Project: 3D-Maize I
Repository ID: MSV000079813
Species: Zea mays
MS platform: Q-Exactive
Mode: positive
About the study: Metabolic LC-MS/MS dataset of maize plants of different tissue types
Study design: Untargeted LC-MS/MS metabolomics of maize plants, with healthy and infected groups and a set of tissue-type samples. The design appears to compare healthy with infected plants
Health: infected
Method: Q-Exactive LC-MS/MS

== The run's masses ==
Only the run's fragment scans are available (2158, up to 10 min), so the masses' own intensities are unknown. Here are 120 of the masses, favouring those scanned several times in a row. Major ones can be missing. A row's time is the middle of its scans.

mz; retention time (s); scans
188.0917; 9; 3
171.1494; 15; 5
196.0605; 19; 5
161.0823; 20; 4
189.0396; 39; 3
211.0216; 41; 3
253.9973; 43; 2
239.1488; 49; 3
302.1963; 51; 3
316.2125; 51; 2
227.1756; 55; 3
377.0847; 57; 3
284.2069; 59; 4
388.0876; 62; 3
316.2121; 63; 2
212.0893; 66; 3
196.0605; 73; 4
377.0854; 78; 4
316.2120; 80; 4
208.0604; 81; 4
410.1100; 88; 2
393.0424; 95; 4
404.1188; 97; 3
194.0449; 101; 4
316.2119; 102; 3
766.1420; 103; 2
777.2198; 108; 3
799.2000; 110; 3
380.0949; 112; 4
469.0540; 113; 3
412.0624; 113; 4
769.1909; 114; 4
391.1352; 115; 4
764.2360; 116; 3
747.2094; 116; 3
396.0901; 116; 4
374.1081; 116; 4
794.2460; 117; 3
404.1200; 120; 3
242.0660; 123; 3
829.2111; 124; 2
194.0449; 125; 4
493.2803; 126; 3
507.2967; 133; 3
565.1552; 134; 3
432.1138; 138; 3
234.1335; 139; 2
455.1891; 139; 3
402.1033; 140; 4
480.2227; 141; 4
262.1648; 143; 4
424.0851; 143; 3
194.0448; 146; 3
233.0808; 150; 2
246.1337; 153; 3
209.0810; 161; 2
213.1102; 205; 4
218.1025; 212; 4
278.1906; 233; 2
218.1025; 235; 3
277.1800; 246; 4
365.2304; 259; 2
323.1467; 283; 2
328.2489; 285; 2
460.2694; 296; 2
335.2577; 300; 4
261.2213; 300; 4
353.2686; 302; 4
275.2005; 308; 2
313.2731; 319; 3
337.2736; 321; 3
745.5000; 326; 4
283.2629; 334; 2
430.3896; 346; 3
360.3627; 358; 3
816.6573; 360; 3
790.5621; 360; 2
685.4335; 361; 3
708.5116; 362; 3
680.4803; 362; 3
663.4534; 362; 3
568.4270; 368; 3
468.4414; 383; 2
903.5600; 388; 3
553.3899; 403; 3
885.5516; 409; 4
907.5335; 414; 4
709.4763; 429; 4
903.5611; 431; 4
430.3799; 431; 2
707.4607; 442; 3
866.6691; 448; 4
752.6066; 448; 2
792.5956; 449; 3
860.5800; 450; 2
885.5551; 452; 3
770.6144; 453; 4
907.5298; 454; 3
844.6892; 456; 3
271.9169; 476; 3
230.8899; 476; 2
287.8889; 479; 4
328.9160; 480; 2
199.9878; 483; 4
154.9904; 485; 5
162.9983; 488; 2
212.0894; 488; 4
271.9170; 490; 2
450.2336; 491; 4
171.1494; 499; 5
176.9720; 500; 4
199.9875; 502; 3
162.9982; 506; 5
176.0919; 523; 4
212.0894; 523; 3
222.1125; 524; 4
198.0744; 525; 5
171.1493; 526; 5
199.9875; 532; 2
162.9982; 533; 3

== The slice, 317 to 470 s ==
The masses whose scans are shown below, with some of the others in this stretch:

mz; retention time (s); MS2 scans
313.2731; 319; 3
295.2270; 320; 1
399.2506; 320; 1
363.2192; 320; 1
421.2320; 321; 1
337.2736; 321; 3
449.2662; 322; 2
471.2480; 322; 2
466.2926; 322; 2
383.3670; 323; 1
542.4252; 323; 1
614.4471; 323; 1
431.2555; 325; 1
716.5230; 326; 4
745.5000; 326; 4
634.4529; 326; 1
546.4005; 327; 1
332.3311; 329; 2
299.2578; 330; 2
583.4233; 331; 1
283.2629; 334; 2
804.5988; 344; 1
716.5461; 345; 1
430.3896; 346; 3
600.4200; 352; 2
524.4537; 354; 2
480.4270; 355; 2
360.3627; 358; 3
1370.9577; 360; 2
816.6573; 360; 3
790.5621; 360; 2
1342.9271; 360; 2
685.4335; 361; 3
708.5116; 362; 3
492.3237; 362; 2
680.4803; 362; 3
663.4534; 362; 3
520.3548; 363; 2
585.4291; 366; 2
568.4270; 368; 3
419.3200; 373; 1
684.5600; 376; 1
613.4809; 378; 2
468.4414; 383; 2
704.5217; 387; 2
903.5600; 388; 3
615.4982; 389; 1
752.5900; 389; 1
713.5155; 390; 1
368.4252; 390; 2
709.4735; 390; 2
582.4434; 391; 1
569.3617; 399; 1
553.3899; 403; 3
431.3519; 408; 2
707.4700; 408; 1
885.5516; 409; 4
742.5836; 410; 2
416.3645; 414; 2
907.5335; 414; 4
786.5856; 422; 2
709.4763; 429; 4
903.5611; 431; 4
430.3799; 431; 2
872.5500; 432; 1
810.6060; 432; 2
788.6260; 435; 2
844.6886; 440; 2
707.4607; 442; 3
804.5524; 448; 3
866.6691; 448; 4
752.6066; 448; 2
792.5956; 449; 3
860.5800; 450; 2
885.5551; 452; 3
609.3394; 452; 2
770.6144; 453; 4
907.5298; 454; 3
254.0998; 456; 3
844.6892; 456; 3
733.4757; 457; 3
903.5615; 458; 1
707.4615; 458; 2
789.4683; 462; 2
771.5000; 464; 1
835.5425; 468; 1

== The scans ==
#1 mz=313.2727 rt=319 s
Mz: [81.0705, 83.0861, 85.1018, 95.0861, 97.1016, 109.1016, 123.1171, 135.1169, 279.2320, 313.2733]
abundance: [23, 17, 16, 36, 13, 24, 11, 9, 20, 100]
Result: The ion is C19H37O3+.
Annotated peaks:
313.2733 C19H37O3+ (precursor)
279.2320 C18H31O2+
135.1169 C10H15+
123.1171 C9H15+
109.1016 C8H13+
97.1016 C7H13+
95.0861 C7H11+
85.1018 C6H13+
83.0861 C6H11+
81.0705 C6H9+

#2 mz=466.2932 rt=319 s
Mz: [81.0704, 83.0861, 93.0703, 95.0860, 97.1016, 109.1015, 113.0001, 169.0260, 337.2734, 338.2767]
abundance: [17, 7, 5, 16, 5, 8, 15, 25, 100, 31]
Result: Tentatively CCCCCC=CCC=CCCCCCCCC(=O)OCC(O)COP(=O)(O)OC or a related isomer (C22H41O7P, [M+NH4]+). Likely class: Glycerophospholipids.
Annotated peaks:
337.2734 C21H37O3+
169.0260 C4H10O5P+
113.0001 CH6O4P+
109.1015 C8H13+
97.1016 C7H13+
95.0860 C7H11+
93.0703 C7H9+
83.0861 C6H11+
81.0704 C6H9+

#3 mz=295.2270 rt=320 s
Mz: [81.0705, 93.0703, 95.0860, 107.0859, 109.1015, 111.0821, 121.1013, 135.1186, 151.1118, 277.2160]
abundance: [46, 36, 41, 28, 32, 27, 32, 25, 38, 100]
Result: The ion is C18H31O3+.
Annotated peaks:
277.2160 C18H29O2+
151.1118 C10H15O+
121.1013 C9H13+
109.1015 C8H13+
107.0859 C8H11+
95.0860 C7H11+
93.0703 C7H9+
81.0705 C6H9+

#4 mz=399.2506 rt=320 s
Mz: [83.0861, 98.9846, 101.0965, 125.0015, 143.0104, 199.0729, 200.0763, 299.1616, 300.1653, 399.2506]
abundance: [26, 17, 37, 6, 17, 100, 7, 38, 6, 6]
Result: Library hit: Tri(butoxyethyl)phosphate; C18H39O7P; [M+H]+; CCCCOCCOP(=O)(OCCOCCCC)OCCOCCCC.
Annotated peaks:
399.2506 C18H40O7P+ (precursor)
299.1616 C12H28O6P+
199.0729 C6H16O5P+
143.0104 C2H8O5P+
101.0965 C6H13O+
98.9846 H4O4P+
83.0861 C6H11+

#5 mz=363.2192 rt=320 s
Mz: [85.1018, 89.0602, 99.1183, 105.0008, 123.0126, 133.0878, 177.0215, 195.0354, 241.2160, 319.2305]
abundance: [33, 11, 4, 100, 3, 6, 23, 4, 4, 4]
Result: C18H35O5S+; most likely C18H34O5S as [M+H]+. No structure assigned. Likely class: Carboxylic acids and derivatives.
Annotated peaks:
241.2160 C15H29O2+
177.0215 C6H9O4S+
105.0008 C3H5O2S+
85.1018 C6H13+
Structure candidates for C18H34O5S [M+H]+, most likely first:
CCCCCCCCCCCCOC(=O)CCS(=O)CCC(=O)O (in silico): 0.12
not listed: 0.88

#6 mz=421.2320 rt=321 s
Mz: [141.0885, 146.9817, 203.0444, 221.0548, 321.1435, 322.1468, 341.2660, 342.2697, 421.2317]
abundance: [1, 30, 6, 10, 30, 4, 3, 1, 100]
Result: Comes out with scan 4, and together they fit one molecule, C18H39O7P, as [M+H]+ there and [M+Na]+ here. That would make the ion C18H39NaO7P+.
Annotated peaks:
421.2317 C18H39NaO7P+ (precursor)
341.2660 C18H38NaO4+
321.1435 C12H27NaO6P+
221.0548 C6H15NaO5P+
203.0444 C6H13NaO4P+
146.9817 C2H5NaO4P+
141.0885 C6H14NaO2+
Structure candidates for C18H39O7P [M+Na]+, most likely first:
Tri(butoxyethyl)phosphate, CCCCOCCOP(=O)(OCCOCCCC)OCCOCCCC: 0.17
not listed: 0.83

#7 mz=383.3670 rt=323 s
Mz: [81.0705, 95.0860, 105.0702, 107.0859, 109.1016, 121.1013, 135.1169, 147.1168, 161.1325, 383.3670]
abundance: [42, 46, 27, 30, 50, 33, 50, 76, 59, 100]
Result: The ion is C28H47+. Likely class: Steroids and steroid derivatives.
Annotated peaks:
383.3670 C28H47+ (precursor)
161.1325 C12H17+
147.1168 C11H15+
135.1169 C10H15+
121.1013 C9H13+
109.1016 C8H13+
107.0859 C8H11+
105.0702 C8H9+
95.0860 C7H11+
81.0705 C6H9+
Structure candidates, most likely first:
Campesterol, CC(C)C(C)CCC(C)C1CCC2C3CC=C4CC(O)CCC4(C)C3CCC12C as [M+H-H2O]+: 0.26
6alpha-hydroxycampestanol, CC(C)C(C)CCC(C)C1CCC2C3CC(O)C4CC(O)CCC4(C)C3CCC12C as [M+H-2H2O]+: 0.04
not listed: 0.70

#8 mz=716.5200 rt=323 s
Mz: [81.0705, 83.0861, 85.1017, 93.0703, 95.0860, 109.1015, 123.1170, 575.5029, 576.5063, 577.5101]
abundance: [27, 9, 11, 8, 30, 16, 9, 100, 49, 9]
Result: The ion is C39H75NO8P+.
Annotated peaks:
575.5029 C37H67O4+
123.1170 C9H15+
109.1015 C8H13+
95.0860 C7H11+
93.0703 C7H9+
85.1017 C6H13+
83.0861 C6H11+
81.0705 C6H9+

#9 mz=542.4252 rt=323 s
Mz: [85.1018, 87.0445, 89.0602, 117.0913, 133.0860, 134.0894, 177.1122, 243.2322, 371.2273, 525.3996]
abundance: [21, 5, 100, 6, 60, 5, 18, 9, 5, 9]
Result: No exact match. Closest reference: Polidocanol, CCCCCCCCCCCCOCCOCCOCCOCCOCCOCCOCCOCCOCCO ([M+NH4]+ 600.4681), shifted by -58.0419 (-C3H6O). So [M+NH4]+ of C27H56O9. The scaffold is a hypothesis.
Annotated peaks:
525.3996 C27H57O9+
371.2273 C16H35O9+
243.2322 C15H31O2+
177.1122 C8H17O4+
133.0860 C6H13O3+
117.0913 C6H13O2+
89.0602 C4H9O2+
87.0445 C4H7O2+
85.1018 C6H13+

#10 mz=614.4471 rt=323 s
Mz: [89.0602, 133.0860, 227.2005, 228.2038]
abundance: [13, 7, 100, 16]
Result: Tentatively CCCCCCCCCCCC(=O)OCCOCCOCCOCCOCCOCCOCCOCCOCCO or a related isomer (C30H60O11, [M+NH4]+).
Annotated peaks:
227.2005 C14H27O2+
133.0860 C6H13O3+
89.0602 C4H9O2+

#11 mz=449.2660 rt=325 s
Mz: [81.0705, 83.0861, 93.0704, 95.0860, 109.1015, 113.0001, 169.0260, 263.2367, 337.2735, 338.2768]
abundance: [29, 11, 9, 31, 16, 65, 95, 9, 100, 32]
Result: Elutes with scan 2, and together they fit one molecule, C22H41O7P, as [M+NH4]+ there and [M+H]+ here. The ion is then C22H42O7P+.
Annotated peaks:
337.2735 C21H37O3+
263.2367 C18H31O+
169.0260 C4H10O5P+
113.0001 CH6O4P+
109.1015 C8H13+
95.0860 C7H11+
93.0704 C7H9+
83.0861 C6H11+
81.0705 C6H9+
Structure candidates for C22H41O7P [M+H]+, most likely first:
CCCCCC=CCC=CCCCCCCCC(=O)OCC(O)COP(=O)(O)OC: 0.44
CCCCCC=CCC=CCCCCCCCC(=O)OC(CO)COP(=O)(O)OC (in silico): 0.05
not listed: 0.51

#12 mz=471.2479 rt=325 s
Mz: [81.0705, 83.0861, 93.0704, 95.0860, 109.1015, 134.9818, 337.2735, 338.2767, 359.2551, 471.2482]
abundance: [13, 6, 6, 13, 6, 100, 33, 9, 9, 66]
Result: Comes out with scan 2, and together they fit one molecule, C22H41O7P, as [M+NH4]+ there and [M+Na]+ here. That would make the ion C22H41NaO7P+.
Annotated peaks:
471.2482 C22H41NaO7P+ (precursor)
359.2551 C21H36NaO3+
134.9818 CH5NaO4P+
109.1015 C8H13+
95.0860 C7H11+
93.0704 C7H9+
83.0861 C6H11+
81.0705 C6H9+
Structure candidates for C22H41O7P [M+Na]+, most likely first:
CCCCCC=CCC=CCCCCCCCC(=O)OCC(O)COP(=O)(O)OC: 0.43
CCCCCC=CCC=CCCCCCCCC(=O)OC(CO)COP(=O)(O)OC (in silico): 0.06
not listed: 0.51

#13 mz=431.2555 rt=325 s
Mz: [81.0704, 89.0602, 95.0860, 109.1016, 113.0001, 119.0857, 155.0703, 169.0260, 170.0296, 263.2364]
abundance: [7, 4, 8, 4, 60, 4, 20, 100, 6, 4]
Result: The ion is C22H40O6P+. Another ion of the same compound would help confirm this.
Annotated peaks:
169.0260 C4H10O5P+
155.0703 C8H11O3+
119.0857 C9H11+
113.0001 CH6O4P+
95.0860 C7H11+
81.0704 C6H9+

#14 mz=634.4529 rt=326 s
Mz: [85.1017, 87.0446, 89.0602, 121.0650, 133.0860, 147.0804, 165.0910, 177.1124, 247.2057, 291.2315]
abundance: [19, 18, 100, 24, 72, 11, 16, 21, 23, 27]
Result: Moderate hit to Nonoxynol-9, CCCCCCCCCc1ccc(OCCOCCOCCOCCOCCOCCOCCOCCOCCO)cc1; C33H60O10 as [M+NH4]+. The formula is firmer than the structure. Class: Phenol ethers.
Annotated peaks:
291.2315 C19H31O2+
247.2057 C17H27O+
177.1124 C8H17O4+
165.0910 C10H13O2+
147.0804 C10H11O+
133.0860 C6H13O3+
121.0650 C8H9O+
89.0602 C4H9O2+
87.0446 C4H7O2+
85.1017 C6H13+

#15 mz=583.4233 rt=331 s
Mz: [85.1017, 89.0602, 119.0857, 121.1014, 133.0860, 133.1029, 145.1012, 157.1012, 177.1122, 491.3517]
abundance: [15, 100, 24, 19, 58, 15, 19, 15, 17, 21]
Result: Low-mass fragments fit 157.1012 C12H13+, 145.1012 C11H13+, 121.1014 C9H13+, 119.0857 C9H11+, 89.0602 C4H9O2+, 85.1017 C6H13+. No formula scored well. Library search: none.

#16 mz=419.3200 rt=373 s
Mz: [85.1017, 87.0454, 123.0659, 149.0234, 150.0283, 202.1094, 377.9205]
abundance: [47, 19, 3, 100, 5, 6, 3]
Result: Low-mass fragments fit 85.1017 C6H13+. Tentative formulas, best first: C23H47O4S+, score 0.08. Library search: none.

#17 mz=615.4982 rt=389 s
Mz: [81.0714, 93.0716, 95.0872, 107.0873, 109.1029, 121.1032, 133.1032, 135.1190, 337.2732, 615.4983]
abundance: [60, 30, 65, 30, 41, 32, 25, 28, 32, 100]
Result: The ion is C39H67O5+. This scan alone may not settle the call. Much of the strong signal is not assigned to this ion.

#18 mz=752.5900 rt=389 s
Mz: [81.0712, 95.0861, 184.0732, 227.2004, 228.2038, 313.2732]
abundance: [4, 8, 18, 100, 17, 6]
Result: Best ion formula, uncertain: C40H82NO11+.
Annotated peaks:
313.2732 C19H37O3+
227.2004 C14H27O2+
95.0861 C7H11+
Structure candidates for C40H78O11 [M+NH4]+, most likely first:
CCCCCCCCCCCC(=O)OCCOCCOCCOCCOCCOCCOCCOCCOC(=O)CCCCCCCCCCC: 0.16
not listed: 0.84

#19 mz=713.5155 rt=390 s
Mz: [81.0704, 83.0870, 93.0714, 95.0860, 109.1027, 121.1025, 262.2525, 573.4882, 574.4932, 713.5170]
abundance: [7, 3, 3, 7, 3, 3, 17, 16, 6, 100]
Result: Low-mass fragments fit 95.0860 C7H11+, 81.0704 C6H9+. No formula scored well. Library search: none.

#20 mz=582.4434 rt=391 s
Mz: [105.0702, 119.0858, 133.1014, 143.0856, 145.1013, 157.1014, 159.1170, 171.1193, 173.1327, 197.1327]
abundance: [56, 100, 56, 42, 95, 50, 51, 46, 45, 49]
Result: Low-mass fragments fit 173.1327 C13H17+, 159.1170 C12H15+, 157.1014 C12H13+, 145.1013 C11H13+, 143.0856 C11H11+, 133.1014 C10H13+, 119.0858 C9H11+, 105.0702 C8H9+. Tentative formulas, best first: C37H61NO2P+, score 0.09. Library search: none.

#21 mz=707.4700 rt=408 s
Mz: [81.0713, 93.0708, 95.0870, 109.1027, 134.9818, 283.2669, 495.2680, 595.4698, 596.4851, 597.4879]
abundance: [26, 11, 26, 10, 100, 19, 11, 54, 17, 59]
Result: Low-mass fragments fit 93.0708 C7H9+. No formula scored well. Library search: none.

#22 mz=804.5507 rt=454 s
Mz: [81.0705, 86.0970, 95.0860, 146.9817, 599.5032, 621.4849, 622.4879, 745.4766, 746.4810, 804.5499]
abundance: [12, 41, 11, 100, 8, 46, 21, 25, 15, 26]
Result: A weak lead: PC 36:4, C44H80NO8P, [M+Na]+.
Annotated peaks:
804.5499 C44H80NNaO8P+ (precursor)
745.4766 C41H71NaO8P+
146.9817 C2H5NaO4P+
95.0860 C7H11+
86.0970 C5H12N+
81.0705 C6H9+

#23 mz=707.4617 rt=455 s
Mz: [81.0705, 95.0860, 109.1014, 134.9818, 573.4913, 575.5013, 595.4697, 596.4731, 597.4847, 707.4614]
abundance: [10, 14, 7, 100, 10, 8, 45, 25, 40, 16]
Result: C38H69NaO8P+; most likely C38H69O8P as [M+Na]+. No structure assigned. Likely class: Glycerophospholipids. This scan alone may not settle the call.
Annotated peaks:
707.4614 C38H69NaO8P+ (precursor)
597.4847 C37H66NaO4+
575.5013 C35H68NaO4+
573.4913 C37H65O4+
134.9818 CH5NaO4P+
109.1014 C8H13+
95.0860 C7H11+
81.0705 C6H9+
Structure candidates for C38H69O8P [M+Na]+, most likely first:
CCC=CCC=CCC=CCCCCCCCC(=O)OC(COC(=O)CCCCCCCCCCCCCCC)COP(=O)(O)OC: 0.16
CCC=CCC=CCC=CCCCCCCCCCC(=O)OC(COC(=O)CCCCCCCCCCCCC)COP(=O)(O)OC: 0.09
CCCCC=CCC=CCCCCCCCC(=O)OC(COC(=O)CCCCCCCC=CCCCCCCC)COP(=O)(O)OC: 0.04
not listed: 0.71

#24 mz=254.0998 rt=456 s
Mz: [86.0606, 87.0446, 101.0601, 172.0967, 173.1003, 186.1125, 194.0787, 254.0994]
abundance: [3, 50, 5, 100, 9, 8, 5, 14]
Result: Tentatively 2-[acetyl(2-acetyloxyethyl)amino]ethyl acetate, CC(=O)OCCN(CCOC(C)=O)C(C)=O (C10H17NO5, [M+Na]+). Likely class: Carboxylic acids and derivatives.
Annotated peaks:
254.0994 C10H17NNaO5+ (precursor)
194.0787 C8H13NNaO3+
186.1125 C9H16NO3+
172.0967 C8H14NO3+
101.0601 C5H9O2+
87.0446 C4H7O2+
Structure candidates for C10H17NO5 [M+Na]+, most likely first:
2-[acetyl(2-acetyloxyethyl)amino]ethyl acetate, CC(=O)OCCN(CCOC(C)=O)C(C)=O: 0.65
not listed: 0.35

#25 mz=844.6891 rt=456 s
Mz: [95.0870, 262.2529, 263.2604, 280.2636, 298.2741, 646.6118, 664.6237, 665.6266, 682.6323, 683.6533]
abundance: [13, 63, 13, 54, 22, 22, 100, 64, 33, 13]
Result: A weak lead: HexCer 42:1;O4, C48H93NO10, [M+H]+.
Annotated peaks:
683.6533 C43H87O5+
665.6266 C46H81O2+
664.6237 C42H82NO4+
646.6118 C42H80NO3+
298.2741 C18H36NO2+
280.2636 C18H34NO+
262.2529 C18H32N+

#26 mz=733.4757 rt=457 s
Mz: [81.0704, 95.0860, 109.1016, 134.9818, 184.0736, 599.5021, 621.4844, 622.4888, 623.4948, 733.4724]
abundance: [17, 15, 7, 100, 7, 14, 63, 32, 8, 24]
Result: Tentatively CCCCCC=CCC=CCCCCCCCC(=O)OCC(COP(=O)(O)OC)OC(=O)CCCCCCCC=CCC=CCCCCC or a related isomer (C40H71O8P, [M+Na]+). This scan alone may not settle the call.
Annotated peaks:
733.4724 C40H71NaO8P+ (precursor)
134.9818 CH5NaO4P+
109.1016 C8H13+
95.0860 C7H11+
81.0704 C6H9+

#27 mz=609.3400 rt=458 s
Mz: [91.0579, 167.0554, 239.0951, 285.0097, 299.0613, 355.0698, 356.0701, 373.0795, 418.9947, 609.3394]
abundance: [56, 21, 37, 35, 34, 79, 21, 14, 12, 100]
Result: Likely siloxane background ion.

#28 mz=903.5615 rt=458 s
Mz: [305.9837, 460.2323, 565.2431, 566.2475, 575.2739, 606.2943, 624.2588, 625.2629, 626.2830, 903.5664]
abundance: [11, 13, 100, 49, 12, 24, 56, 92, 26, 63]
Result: Best ion formula, uncertain: C55H75N4O7+. This scan alone may not settle the call.

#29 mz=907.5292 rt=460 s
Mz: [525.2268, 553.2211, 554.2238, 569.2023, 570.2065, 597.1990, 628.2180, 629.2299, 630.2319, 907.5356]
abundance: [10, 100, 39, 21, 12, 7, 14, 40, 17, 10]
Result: Best ion formula, uncertain: C55H72N4NaO6+. Another ion of the same compound would help confirm this.
Annotated peaks:
907.5356 C55H72N4NaO6+ (precursor)
597.1990 C35H30N2NaO6+
570.2065 C35H28N3O5+
553.2211 C33H30N4NaO3+

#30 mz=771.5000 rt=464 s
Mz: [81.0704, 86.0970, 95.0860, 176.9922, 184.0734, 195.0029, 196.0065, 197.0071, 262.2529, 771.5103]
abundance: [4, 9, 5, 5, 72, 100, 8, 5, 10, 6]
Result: Low-mass fragments fit 95.0860 C7H11+, 86.0970 C5H12N+. No formula scored well. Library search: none.

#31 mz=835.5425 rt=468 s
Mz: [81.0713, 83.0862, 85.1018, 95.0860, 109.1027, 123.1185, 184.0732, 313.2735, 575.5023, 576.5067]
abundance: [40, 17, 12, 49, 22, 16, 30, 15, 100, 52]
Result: Low-mass fragments fit 95.0860 C7H11+, 85.1018 C6H13+, 83.0862 C6H11+. No formula scored well. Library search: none.

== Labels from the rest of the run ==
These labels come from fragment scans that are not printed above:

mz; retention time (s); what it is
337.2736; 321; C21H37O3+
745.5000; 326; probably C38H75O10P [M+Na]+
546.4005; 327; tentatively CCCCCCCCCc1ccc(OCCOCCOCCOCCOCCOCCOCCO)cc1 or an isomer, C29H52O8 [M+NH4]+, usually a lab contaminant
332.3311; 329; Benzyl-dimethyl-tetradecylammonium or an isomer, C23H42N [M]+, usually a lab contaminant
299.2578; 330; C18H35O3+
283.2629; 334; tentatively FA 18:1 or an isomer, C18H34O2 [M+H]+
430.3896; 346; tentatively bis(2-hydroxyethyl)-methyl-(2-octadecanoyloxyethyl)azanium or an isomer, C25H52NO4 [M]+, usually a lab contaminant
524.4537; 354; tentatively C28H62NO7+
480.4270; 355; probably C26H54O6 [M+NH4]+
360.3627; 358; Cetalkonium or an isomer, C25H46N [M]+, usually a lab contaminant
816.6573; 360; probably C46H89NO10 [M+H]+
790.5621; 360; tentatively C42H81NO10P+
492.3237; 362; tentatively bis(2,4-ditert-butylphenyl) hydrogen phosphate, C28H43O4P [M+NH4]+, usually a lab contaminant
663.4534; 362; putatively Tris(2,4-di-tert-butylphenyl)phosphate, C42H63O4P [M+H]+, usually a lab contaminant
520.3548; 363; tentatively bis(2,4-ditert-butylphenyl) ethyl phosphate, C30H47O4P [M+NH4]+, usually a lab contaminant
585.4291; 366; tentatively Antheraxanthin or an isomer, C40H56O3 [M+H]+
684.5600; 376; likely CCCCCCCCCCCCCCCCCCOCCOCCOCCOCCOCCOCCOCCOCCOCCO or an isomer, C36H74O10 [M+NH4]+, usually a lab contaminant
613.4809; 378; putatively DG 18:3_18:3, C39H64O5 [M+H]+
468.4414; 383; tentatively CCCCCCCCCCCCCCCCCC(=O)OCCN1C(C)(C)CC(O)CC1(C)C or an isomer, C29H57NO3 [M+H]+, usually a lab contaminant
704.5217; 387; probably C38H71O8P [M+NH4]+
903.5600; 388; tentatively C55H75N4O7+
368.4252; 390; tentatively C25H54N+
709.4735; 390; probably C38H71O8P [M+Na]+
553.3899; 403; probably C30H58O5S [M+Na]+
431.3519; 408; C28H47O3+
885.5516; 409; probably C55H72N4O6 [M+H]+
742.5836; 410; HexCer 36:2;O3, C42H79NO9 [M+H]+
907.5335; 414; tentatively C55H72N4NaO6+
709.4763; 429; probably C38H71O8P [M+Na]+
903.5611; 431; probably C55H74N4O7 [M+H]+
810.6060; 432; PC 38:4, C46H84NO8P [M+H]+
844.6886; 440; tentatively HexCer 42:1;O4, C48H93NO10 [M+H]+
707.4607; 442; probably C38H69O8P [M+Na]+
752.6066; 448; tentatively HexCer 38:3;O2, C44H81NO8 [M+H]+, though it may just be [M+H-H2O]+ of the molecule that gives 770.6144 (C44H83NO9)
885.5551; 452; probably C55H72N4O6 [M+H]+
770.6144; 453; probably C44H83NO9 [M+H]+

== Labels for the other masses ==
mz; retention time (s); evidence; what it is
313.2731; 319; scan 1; C19H37O3+
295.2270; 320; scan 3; C18H31O3+
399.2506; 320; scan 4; putatively Tri(butoxyethyl)phosphate, C18H39O7P [M+H]+, usually a lab contaminant
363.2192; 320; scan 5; probably C18H34O5S [M+H]+
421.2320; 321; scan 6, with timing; probably [M+Na]+ of the molecule that gives 399.2506 (putatively Tri(butoxyethyl)phosphate), usually a lab contaminant
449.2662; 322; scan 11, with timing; probably [M+H]+ of the molecule that gives 466.2926 (tentatively CCCCCC=CCC=CCCCCCCCC(=O)OCC(O)COP(=O)(O)OC or an isomer)
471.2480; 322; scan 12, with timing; probably [M+Na]+ of the molecule that gives 466.2926 (tentatively CCCCCC=CCC=CCCCCCCCC(=O)OCC(O)COP(=O)(O)OC or an isomer)
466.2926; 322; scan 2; tentatively CCCCCC=CCC=CCCCCCCCC(=O)OCC(O)COP(=O)(O)OC or an isomer, C22H41O7P [M+NH4]+
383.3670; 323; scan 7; C28H47+
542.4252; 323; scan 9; probably C27H56O9 [M+NH4]+, in a PEG-type series, so probably a contaminant
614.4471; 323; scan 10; tentatively CCCCCCCCCCCC(=O)OCCOCCOCCOCCOCCOCCOCCOCCOCCO or an isomer, C30H60O11 [M+NH4]+, usually a lab contaminant
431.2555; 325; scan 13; probably C22H40O6P+
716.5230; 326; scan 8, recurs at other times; C39H75NO8P+ (perhaps background, or a peak's tail)
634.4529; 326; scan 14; tentatively Nonoxynol-9 or an isomer, C33H60O10 [M+NH4]+, usually a lab contaminant
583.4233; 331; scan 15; unknown
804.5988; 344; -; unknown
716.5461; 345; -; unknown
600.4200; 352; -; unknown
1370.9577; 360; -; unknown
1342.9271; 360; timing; probably [2M+NH4]+ of the molecule that gives 663.4534 (putatively Tris(2,4-di-tert-butylphenyl)phosphate), usually a lab contaminant
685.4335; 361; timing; probably [M+Na]+ of the molecule that gives 663.4534 (putatively Tris(2,4-di-tert-butylphenyl)phosphate), usually a lab contaminant
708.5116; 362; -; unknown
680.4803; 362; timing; probably [M+NH4]+ of the molecule that gives 663.4534 (putatively Tris(2,4-di-tert-butylphenyl)phosphate), usually a lab contaminant
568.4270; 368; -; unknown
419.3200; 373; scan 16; unknown
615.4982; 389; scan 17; probably C39H67O5+ (the spectrum may be mixed)
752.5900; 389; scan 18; tentatively C40H82NO11+
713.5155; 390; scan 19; unknown
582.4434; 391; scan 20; unknown
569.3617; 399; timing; probably [M+K]+ of the molecule that gives 553.3899 (C30H58O5S)
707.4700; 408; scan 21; unknown
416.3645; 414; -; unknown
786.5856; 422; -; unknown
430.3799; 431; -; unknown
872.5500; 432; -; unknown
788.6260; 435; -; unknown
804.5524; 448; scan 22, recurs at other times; tentatively PC 36:4, C44H80NO8P [M+Na]+ (perhaps background, or a peak's tail)
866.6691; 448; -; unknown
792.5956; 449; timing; probably [M+Na]+ of the molecule that gives 770.6144 (C44H83NO9)
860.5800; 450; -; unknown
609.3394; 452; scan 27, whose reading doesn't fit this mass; unknown
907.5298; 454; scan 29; tentatively C55H72N4NaO6+
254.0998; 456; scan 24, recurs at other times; tentatively 2-[acetyl(2-acetyloxyethyl)amino]ethyl acetate, C10H17NO5 [M+Na]+, usually a lab contaminant (perhaps background, or a peak's tail)
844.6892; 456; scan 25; tentatively HexCer 42:1;O4, C48H93NO10 [M+H]+
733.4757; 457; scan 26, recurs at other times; tentatively CCCCCC=CCC=CCCCCCCCC(=O)OCC(COP(=O)(O)OC)OC(=O)CCCCCCCC=CCC=CCCCCC or an isomer, C40H71O8P [M+Na]+ (perhaps background, or a peak's tail)
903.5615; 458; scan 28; tentatively C55H75N4O7+
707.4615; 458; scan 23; probably C38H69O8P [M+Na]+
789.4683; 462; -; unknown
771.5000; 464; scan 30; unknown
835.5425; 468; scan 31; unknown

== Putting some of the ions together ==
- At 320 s, 2 masses probably come from one molecule, putatively Tri(butoxyethyl)phosphate (C18H39O7P), usually a lab contaminant: 399.2506 [M+H]+ and 421.2320 [M+Na]+.
- At 322 s, 3 masses probably come from one molecule, tentatively CCCCCC=CCC=CCCCCCCCC(=O)OCC(O)COP(=O)(O)OC or an isomer (C22H41O7P): 466.2926 [M+NH4]+, 449.2662 [M+H]+ and 471.2480 [M+Na]+.
- At 362 s, 4 masses probably come from one molecule, putatively Tris(2,4-di-tert-butylphenyl)phosphate (C42H63O4P), usually a lab contaminant: 663.4534 [M+H]+, 685.4335 [M+Na]+, 680.4803 [M+NH4]+ and 1342.9271 [2M+NH4]+.
- At 403 s, 2 masses probably come from one molecule, C30H58O5S: 553.3899 [M+Na]+ and 569.3617 [M+K]+.
- At 453 s, 2 masses probably come from one molecule, C44H83NO9: 770.6144 [M+H]+ and 792.5956 [M+Na]+.